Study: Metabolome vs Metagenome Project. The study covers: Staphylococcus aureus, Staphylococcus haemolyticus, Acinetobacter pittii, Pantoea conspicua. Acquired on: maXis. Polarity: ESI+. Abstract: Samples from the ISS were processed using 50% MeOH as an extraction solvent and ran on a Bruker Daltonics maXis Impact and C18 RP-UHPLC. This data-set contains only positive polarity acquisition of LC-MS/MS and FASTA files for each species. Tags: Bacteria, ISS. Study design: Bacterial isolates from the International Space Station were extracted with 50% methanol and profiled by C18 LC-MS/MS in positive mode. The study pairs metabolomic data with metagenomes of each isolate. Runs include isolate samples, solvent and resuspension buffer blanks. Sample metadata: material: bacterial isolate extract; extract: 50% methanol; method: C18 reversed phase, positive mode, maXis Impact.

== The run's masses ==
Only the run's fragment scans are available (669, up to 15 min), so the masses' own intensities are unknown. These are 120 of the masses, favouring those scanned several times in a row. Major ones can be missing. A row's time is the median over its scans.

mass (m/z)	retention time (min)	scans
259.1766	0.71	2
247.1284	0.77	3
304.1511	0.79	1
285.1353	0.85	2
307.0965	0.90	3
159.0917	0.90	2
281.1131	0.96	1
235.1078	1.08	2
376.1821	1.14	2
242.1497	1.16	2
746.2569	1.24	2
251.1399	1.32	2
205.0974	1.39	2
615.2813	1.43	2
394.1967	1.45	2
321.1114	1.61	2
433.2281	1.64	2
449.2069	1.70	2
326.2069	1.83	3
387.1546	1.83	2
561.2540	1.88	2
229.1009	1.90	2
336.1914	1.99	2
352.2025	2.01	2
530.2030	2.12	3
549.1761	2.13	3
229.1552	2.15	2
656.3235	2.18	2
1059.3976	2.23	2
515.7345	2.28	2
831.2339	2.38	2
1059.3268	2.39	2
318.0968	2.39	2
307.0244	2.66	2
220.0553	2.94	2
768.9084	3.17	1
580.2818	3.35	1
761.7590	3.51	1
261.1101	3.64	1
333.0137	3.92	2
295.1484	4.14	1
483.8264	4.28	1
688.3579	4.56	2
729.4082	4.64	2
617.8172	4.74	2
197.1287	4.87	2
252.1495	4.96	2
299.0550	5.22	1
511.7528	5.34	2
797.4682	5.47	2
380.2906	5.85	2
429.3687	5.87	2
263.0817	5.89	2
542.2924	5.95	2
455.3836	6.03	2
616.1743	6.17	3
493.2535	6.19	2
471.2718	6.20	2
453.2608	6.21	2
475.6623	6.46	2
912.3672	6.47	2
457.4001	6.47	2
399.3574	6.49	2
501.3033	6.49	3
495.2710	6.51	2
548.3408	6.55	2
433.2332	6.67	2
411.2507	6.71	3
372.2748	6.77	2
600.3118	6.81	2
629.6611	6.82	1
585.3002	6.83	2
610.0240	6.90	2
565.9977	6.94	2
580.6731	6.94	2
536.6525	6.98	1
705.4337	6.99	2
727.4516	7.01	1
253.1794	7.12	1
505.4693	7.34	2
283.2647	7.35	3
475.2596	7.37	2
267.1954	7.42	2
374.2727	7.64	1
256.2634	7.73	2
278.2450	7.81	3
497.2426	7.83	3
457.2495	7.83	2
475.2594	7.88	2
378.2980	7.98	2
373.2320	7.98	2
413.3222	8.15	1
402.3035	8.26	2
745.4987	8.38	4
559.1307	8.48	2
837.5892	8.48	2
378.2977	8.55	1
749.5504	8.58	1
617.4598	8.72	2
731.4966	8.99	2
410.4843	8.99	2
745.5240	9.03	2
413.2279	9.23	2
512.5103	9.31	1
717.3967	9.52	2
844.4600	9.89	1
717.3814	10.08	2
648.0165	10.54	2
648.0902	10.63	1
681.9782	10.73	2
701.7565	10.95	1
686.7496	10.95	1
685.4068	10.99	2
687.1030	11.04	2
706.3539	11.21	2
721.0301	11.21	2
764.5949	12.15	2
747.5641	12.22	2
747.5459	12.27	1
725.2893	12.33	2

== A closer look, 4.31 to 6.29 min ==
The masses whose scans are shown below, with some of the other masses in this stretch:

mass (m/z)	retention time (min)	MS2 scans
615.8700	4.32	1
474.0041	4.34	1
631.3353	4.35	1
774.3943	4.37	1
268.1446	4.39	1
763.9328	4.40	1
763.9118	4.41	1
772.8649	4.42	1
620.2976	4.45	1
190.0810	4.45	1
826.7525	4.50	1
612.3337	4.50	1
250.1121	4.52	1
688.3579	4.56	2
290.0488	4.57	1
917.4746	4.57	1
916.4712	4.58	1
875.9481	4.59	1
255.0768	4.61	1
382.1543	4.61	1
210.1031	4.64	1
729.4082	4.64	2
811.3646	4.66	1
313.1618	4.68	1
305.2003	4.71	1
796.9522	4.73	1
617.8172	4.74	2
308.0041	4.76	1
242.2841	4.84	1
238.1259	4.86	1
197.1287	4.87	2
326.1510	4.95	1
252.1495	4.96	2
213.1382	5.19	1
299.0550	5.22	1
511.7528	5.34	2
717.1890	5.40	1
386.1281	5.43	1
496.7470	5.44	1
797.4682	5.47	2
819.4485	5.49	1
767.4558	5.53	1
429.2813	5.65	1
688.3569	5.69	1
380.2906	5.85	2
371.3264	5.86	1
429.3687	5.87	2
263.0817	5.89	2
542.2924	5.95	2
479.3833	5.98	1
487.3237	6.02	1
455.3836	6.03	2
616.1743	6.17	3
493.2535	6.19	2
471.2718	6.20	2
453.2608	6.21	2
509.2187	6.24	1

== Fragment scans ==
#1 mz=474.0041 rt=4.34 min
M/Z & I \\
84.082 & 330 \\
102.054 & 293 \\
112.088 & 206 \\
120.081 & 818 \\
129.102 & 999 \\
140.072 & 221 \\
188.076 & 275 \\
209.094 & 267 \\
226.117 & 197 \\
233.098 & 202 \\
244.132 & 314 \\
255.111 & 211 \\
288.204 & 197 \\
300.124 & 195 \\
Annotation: Small ions: 120.081 C8H10N+, 102.054 C4H8NO2+. Often a marker: 120.081 (phenylalanine immonium); isomers are possible. No formula scored well. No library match.

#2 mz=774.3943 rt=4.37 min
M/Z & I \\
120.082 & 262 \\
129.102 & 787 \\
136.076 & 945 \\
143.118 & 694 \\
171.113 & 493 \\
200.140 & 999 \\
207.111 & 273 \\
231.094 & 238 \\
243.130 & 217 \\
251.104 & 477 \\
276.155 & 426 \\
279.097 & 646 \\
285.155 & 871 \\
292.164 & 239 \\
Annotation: Small ions: 143.118 C7H15N2O+, 136.076 C8H10NO+, 129.102 C6H13N2O+. Often a marker: 136.076 (tyrosine immonium); isomers are possible. No formula scored well. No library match.

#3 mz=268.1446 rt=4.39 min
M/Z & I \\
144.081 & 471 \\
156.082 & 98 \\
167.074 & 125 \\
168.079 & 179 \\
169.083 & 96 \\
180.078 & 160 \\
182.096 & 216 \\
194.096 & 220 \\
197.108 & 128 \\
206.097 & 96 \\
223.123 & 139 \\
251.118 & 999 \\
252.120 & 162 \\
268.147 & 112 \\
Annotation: Likely formula C16H17N3O ([M+H]+, ion C16H18N3O+). Confidence 0.95.
Ranked candidates for C16H17N3O [M+H]+: 0.15 NC(=O)C1=CN2CCc3c([nH]c4ccccc34)C2CC1 (in silico); 0.85 other
Peak assignments: 144.081: C10H10N+; 182.096: C13H12N+ (loss of C3H6N2O); 194.096: C14H12N+ (loss of C2H6N2O); 197.108: C13H13N2+ (loss of C3H5NO); 206.097: C15H12N+ (loss of CH6N2O); 223.123: C15H15N2+ (loss of CH3NO); 251.118: C16H15N2O+ (loss of NH3); 268.147: precursor

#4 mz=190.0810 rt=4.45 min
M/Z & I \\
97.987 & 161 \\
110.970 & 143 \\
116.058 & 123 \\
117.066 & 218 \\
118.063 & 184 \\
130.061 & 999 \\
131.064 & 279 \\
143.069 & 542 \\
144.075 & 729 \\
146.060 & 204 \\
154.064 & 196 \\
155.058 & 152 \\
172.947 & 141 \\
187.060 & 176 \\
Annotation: Mass differences fit CH2O2 to 144.075. Small ions: 117.066 C4H9N2O2+. No formula scored well. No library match.

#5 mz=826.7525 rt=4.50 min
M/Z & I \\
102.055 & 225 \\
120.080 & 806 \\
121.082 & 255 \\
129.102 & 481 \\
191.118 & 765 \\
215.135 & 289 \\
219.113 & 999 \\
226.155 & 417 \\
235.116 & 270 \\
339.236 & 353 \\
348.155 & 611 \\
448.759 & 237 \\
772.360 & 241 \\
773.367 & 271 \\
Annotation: Small ions: 120.080 C8H10N+, 102.055 C4H8NO2+. Often a marker: 120.080 (phenylalanine immonium); isomers are possible. No formula scored well. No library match.

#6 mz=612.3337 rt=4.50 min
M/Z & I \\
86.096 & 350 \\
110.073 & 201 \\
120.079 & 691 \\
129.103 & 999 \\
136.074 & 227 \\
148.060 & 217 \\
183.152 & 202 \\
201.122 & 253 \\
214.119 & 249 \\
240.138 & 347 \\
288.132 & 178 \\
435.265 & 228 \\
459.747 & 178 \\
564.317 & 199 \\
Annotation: Small ions: 86.096 C5H12N+. Often a marker: 86.096 (leucine or isoleucine immonium); isomers are possible. No formula scored well. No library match.

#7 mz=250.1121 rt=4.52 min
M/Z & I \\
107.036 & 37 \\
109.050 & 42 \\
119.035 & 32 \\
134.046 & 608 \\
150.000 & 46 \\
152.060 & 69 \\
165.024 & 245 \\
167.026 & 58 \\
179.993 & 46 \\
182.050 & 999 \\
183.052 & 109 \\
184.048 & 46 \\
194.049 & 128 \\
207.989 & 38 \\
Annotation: Likely formula C11H15N5S ([M+H]+, ion C11H16N5S+). Confidence 0.95. Class: Imidazopyrimidines.
Ranked candidates for C11H15N5S [M+H]+: 0.34 N-(3-methylbut-2-enyl)-2-methylsulfanyl-7H-purin-6-amine, CSc1nc(NCC=C(C)C)c2[nH]cnc2n1; 0.66 other
Peak assignments: 109.050: C4H5N4+; 134.046: C5H4N5+; 165.024: C6H5N4S+ (loss of C5H11N); 182.050: C6H8N5S+ (loss of C5H8); 194.049: C7H8N5S+ (loss of C4H8)

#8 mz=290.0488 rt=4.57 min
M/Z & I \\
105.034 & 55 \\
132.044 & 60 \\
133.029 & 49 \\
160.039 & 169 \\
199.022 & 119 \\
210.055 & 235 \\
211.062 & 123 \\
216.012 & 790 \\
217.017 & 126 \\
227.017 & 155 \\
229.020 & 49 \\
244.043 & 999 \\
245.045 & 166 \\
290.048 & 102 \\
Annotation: Likely formula C14H11NO4S ([M+H]+, ion C14H12NO4S+). Confidence 0.98. Class: Naphthalenes.
Ranked candidates for C14H11NO4S [M+H]+: 0.20 O=C1C2=C(SCCC(C(=O)O)N2)C(=O)c2ccccc21 (in silico); 0.80 other
Peak assignments: 105.034: C7H5O+; 132.044: C8H6NO+; 133.029: C8H5O2+; 160.039: C9H6NO2+; 199.022: C12H7OS+ (loss of C2H5NO3); 210.055: C13H8NO2+ (loss of CH4O2S); 211.062: C13H9NO2+•; 216.012: C11H6NO2S+ (loss of C3H6O2); 227.017: C13H7O2S+ (loss of CH5NO2); 244.043: C13H10NO2S+ (loss of CH2O2); 290.048: precursor

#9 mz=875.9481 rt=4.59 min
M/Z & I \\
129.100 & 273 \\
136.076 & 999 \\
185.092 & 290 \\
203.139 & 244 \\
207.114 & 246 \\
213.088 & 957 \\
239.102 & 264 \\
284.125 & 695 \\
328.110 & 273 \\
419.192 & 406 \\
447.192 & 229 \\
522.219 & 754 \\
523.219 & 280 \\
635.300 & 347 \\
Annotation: No formula scored well. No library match.

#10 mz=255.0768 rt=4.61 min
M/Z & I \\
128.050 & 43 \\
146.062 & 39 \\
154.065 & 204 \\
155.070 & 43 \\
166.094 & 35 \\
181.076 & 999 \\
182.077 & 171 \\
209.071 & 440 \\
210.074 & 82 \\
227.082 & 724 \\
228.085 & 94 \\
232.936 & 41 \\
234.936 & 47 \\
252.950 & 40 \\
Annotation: Likely formula C14H10N2O3 ([M+H]+, ion C14H11N2O3+). Confidence 0.96.
Ranked candidates for C14H10N2O3 [M+H]+: 0.15 9H-Pyrido(3,4-b)indole-3-carboxylic acid, 1-acetyl-, CC(=O)c1nc(C(=O)O)cc2c1[nH]c1ccccc12; 0.10 O=C(O)c1cc2c([nH]c3ccccc32)c(C=CO)n1 (in silico); 0.75 other
Peak assignments: 128.050: C9H6N+; 154.065: C11H8N+; 181.076: C12H9N2+ (loss of C2H2O3); 209.071: C13H9N2O+ (loss of CH2O2); 227.082: C13H11N2O2+ (loss of CO)

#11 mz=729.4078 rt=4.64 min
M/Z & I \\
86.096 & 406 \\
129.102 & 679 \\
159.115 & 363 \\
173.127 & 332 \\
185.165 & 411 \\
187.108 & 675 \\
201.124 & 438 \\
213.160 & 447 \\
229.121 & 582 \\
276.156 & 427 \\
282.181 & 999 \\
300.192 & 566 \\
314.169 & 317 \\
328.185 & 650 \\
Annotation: Small ions: 86.096 C5H12N+. Often a marker: 86.096 (leucine or isoleucine immonium); isomers are possible. No formula scored well. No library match.

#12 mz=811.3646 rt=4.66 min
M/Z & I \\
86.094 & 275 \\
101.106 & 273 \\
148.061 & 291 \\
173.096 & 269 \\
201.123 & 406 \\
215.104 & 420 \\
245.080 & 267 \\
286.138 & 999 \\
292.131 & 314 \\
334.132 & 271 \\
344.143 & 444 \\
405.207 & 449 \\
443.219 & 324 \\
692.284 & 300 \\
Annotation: No formula scored well. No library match.

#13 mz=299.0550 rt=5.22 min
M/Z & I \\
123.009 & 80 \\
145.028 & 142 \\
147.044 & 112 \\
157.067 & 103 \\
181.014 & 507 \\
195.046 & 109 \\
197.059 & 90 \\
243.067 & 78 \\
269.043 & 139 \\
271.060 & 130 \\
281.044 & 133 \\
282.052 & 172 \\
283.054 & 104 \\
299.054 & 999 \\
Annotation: Likely formula C16H10O6 ([M+H]+, ion C16H11O6+). Confidence 0.96.
Ranked candidates for C16H10O6 [M+H]+: 0.13 Irisone B, O=c1c(-c2ccccc2O)coc2cc3c(c(O)c12)OCO3; 0.87 other
Peak assignments: 145.028: C9H5O2+; 147.044: C9H7O2+; 181.014: C8H5O5+; 197.059: C13H9O2+; 269.043: C15H9O5+ (loss of CH2O); 271.060: C15H11O5+ (loss of CO); 281.044: C16H9O5+ (loss of H2O); 282.052: C16H10O5+•; 299.054: precursor

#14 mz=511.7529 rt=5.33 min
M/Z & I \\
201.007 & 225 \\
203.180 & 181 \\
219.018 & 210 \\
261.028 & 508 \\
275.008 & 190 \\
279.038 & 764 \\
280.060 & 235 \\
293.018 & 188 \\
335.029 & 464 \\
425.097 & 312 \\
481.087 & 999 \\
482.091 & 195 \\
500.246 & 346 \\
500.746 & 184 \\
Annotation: No formula scored well. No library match.

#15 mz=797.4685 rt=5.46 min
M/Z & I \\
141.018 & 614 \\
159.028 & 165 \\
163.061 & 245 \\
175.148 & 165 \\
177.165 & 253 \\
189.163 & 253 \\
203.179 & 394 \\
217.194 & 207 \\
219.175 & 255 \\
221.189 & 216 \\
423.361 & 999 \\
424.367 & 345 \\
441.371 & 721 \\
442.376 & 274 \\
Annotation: Tentatively Soyasaponin III, CC1(C)CC(O)C2(C)CCC3(C)C(=CCC4C5(C)CCC(OC6OC(C(=O)O)C(O)C(O)C6OC6OC(CO)C(O)C(O)C6O)C(C)(CO)C5CCC43C)C2C1 or a related isomer (C42H68O14, [M+H]+). Confidence 0.66. Class: Prenol lipids.
Peak assignments: 141.018: C6H5O4+; 159.028: C6H7O5+; 163.061: C6H11O5+; 175.148: C13H19+; 177.165: C13H21+; 189.163: C14H21+; 203.179: C15H23+; 217.194: C16H25+; 219.175: C15H23O+; 221.189: C15H25O+; 423.361: C30H47O+; 441.371: C30H49O2+

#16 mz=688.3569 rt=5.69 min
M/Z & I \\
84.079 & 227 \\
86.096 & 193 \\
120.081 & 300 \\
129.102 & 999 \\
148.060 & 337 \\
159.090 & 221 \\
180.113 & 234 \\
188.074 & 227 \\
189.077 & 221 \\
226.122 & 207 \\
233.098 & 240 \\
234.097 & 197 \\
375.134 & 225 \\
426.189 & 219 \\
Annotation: Small ions: 120.081 C8H10N+, 86.096 C5H12N+. Often a marker: 120.081 (phenylalanine immonium), 86.096 (leucine or isoleucine immonium); isomers are possible. No formula scored well. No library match.

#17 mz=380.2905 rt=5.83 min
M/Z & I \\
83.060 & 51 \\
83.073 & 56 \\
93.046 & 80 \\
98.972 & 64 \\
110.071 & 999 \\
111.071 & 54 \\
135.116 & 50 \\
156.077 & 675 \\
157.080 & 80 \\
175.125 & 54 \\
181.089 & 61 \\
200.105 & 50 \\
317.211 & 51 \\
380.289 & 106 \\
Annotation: Likely formula C21H37N3O3 ([M+H]+, ion C21H38N3O3+). Confidence 0.84. Class: Carboxylic acids and derivatives.
Ranked candidates for C21H37N3O3 [M+H]+: 0.12 His-C15:0, CCCCCCCCCCCCCCC(=O)NC(Cc1ncc[nH]1)C(=O)O; 0.88 other
Peak assignments: 83.060: C4H7N2+; 110.071: C5H8N3+; 135.116: C10H15+; 156.077: C6H10N3O2+; 380.289: precursor

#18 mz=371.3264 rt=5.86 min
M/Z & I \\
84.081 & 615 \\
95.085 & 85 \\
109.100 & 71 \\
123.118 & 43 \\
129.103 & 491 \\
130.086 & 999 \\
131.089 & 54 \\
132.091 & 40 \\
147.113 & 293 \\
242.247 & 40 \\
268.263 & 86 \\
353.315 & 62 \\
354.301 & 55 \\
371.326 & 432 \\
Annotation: Level 2: C21H42N2O3 | [M+H]+ | C(CCCCCCCC)CCCCCC(=O)NC(CCCCN)C(=O)O Chain isomers are possible.
Peak assignments: 84.081: C5H10N+; 95.085: C7H11+; 109.100: C8H13+; 129.103: C6H13N2O+; 130.086: C6H12NO2+; 147.113: C6H15N2O2+; 242.247: C15H32NO+; 268.263: C17H34NO+; 353.315: C21H41N2O2+ (loss of H2O); 354.301: C21H40NO3+ (loss of NH3); 371.326: precursor

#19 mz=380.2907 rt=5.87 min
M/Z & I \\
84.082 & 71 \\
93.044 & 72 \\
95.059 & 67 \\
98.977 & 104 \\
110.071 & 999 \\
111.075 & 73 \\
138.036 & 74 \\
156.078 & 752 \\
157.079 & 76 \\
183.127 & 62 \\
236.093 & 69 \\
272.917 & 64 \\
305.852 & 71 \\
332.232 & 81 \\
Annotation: Likely formula C21H37N3O3 ([M+H]+, ion C21H38N3O3+). Confidence 0.80. Class: Carboxylic acids and derivatives.
Ranked candidates for C21H37N3O3 [M+H]+: 0.12 His-C15:0, CCCCCCCCCCCCCCC(=O)NC(Cc1ncc[nH]1)C(=O)O; 0.88 other
Peak assignments: 93.044: C5H5N2+; 110.071: C5H8N3+; 332.232: C19H30N3O2+

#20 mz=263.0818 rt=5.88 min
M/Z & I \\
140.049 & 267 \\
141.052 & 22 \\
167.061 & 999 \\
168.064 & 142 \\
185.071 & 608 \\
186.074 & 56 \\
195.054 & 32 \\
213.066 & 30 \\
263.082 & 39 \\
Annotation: Tentatively furan-2-yl(9H-pyrido[3,4-b]indol-1-yl)methanone, O=C(c1ccco1)c1nccc2c1[nH]c1ccccc12 (C16H10N2O2, [M+H]+). Confidence 0.66.
Ranked candidates for C16H10N2O2 [M+H]+: 0.66 furan-2-yl(9H-pyrido[3,4-b]indol-1-yl)methanone, O=C(c1ccco1)c1nccc2c1[nH]c1ccccc12; 0.03 furan-2-yl(pyrrolo[1,2-a]quinoxalin-4-yl)methanone, O=C(c1ccco1)c1nc2ccccc2n2cccc12; 0.31 other
Peak assignments: 140.049: C10H6N+; 167.061: C11H7N2+ (loss of C5H4O2); 263.082: precursor

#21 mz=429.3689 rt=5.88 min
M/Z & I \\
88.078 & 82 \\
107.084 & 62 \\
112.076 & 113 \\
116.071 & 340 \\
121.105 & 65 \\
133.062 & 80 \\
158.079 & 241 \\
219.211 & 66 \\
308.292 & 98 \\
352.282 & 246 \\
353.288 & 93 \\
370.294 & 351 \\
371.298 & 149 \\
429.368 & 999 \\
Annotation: Mass differences fit C3H9N to 370.294. Small ions: 116.071 C5H10NO2+, 112.076 C6H10NO+. Candidate ion formulas, none certain: C24H49N2O4+, score 0.25. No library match.

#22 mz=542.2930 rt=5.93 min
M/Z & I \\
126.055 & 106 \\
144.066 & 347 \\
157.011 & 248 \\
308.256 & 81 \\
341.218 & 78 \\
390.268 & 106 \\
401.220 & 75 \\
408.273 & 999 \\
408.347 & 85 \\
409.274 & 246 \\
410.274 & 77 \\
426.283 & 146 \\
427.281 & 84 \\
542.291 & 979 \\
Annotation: Likely formula C25H45NO10 ([M+Na]+, ion C25H45NNaO10+). This ion alone may not settle the call. Confidence 0.82.
Peak assignments: 126.055: C6H8NO2+; 144.066: C6H10NO3+; 157.011: C4H6NaO5+; 341.218: C15H33O8+; 542.291: precursor

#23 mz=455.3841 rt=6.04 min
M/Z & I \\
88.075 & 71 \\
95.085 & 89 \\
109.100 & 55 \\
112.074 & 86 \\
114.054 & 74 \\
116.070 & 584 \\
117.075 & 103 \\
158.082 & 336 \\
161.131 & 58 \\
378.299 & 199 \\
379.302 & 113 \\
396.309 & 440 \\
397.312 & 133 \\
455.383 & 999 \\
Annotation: Ion formula probably C26H51N2O4+. A better scan would help confirm this. Confidence 0.71.
Peak assignments: 88.075: C4H10NO+; 95.085: C7H11+; 109.100: C8H13+; 116.070: C5H10NO2+; 158.082: C7H12NO3+; 378.299: C23H40NO3+; 396.309: C23H42NO4+ (loss of C3H9N); 455.383: precursor

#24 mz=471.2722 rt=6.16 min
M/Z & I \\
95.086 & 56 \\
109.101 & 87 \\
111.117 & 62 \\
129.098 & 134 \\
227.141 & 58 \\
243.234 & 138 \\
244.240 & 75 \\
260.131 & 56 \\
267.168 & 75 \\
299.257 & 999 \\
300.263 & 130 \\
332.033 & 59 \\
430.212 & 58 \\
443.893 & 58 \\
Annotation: Probably LPG 15:0, C21H43O9P, as [M+H]+. Confidence 0.75.
Peak assignments: 95.086: C7H11+; 109.101: C8H13+; 111.117: C8H15+; 227.141: C9H24O4P+; 299.257: C18H35O3+

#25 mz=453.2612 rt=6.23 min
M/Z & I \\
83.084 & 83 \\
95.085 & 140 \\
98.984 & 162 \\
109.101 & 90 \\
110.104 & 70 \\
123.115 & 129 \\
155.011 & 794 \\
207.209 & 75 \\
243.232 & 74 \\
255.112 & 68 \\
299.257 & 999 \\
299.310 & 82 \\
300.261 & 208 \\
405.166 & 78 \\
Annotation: Appears at about the same time as scan 24, and together they fit one molecule, C21H43O9P, as [M+H]+ there and [M+H-H2O]+ here. So this ion is probably C21H42O8P+.
Peak assignments: 95.085: C7H11+; 98.984: H4O4P+; 109.101: C8H13+; 155.011: C3H8O5P+; 207.209: C15H27+; 243.232: C15H31O2+; 299.257: C18H35O3+

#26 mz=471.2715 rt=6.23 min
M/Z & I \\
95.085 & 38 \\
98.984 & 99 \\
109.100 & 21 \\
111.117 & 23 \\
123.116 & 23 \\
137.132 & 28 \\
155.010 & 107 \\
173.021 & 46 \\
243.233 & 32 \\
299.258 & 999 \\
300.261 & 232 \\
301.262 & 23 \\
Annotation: [M+H]+ of LPG 15:0, C21H43O9P. Confidence 0.96.
Peak assignments: 98.984: H4O4P+; 155.010: C3H8O5P+; 173.021: C3H10O6P+; 299.258: C18H35O3+

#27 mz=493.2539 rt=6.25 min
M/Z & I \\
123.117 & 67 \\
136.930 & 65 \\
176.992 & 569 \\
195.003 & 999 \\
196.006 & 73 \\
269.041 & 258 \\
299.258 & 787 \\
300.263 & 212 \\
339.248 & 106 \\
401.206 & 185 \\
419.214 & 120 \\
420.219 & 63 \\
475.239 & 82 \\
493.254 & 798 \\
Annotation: Comes out with scan 24, and the two masses fit one molecule, C21H43O9P, as [M+H]+ there and [M+Na]+ here. Probably LPG 15:0, C21H43O9P, as [M+Na]+. Confidence 0.89.
Peak assignments: 123.117: C9H15+; 176.992: C3H7NaO5P+; 195.003: C3H9NaO6P+; 299.258: C18H35O3+; 339.248: C18H36NaO4+; 419.214: C18H37NaO7P+ (loss of C3H6O2); 493.254: precursor

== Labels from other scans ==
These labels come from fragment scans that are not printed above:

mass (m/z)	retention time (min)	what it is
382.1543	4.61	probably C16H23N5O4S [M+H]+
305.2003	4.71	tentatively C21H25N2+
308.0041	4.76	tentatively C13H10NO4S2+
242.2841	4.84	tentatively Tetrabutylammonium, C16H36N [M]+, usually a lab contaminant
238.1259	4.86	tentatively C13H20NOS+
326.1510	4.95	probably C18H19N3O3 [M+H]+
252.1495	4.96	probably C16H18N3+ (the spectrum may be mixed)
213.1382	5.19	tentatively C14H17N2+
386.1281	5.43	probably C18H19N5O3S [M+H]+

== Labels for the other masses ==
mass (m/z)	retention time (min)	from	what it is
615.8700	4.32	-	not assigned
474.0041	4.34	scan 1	not assigned
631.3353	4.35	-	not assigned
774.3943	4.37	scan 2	not assigned
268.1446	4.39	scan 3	probably C16H17N3O [M+H]+
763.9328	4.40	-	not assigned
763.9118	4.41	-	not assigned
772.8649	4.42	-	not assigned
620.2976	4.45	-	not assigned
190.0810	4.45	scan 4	not assigned
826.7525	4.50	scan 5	not assigned
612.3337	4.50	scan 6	not assigned
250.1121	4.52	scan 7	probably C11H15N5S [M+H]+
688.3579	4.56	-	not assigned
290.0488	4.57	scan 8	probably C14H11NO4S [M+H]+
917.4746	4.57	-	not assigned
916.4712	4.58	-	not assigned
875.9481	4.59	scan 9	not assigned
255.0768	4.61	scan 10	probably C14H10N2O3 [M+H]+
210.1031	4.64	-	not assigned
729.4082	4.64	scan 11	not assigned
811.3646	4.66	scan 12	not assigned
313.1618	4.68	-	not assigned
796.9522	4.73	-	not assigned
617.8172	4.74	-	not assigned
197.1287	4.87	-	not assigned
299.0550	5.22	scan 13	probably C16H10O6 [M+H]+
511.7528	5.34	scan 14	not assigned
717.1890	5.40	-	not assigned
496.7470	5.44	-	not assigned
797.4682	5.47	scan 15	tentatively Soyasaponin III or an isomer, C42H68O14 [M+H]+
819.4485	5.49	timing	probably [M+Na]+ of the molecule that gives 797.4682 (tentatively Soyasaponin III or an isomer)
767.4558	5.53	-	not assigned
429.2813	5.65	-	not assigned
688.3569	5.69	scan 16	not assigned
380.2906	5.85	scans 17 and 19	probably C21H37N3O3 [M+H]+
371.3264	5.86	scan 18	putatively CCCCCCCCCCCCCCC(=O)NC(CCCCN)C(=O)O or an isomer, C21H42N2O3 [M+H]+
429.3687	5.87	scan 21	not assigned
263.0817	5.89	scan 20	tentatively furan-2-yl(9H-pyrido[3,4-b]indol-1-yl)methanone, C16H10N2O2 [M+H]+
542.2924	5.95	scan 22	probably C25H45NO10 [M+Na]+
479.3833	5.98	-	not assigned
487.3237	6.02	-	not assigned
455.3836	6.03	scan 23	tentatively C26H51N2O4+
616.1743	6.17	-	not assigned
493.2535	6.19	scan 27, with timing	probably [M+Na]+ of the molecule that gives 471.2718 (likely LPG 15:0)
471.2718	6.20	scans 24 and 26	likely LPG 15:0, C21H43O9P [M+H]+
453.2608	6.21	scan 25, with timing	probably [M+H-H2O]+ of the molecule that gives 471.2718 (likely LPG 15:0)
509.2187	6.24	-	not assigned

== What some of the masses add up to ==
- At 5.47 min, 2 masses probably come from one molecule, tentatively Soyasaponin III or an isomer (C42H68O14): 797.4682 [M+H]+ and 819.4485 [M+Na]+.
- At 6.20 min, 3 masses probably come from one molecule, likely LPG 15:0 (C21H43O9P): 471.2718 [M+H]+, 493.2535 [M+Na]+ and 453.2608 [M+H-H2O]+.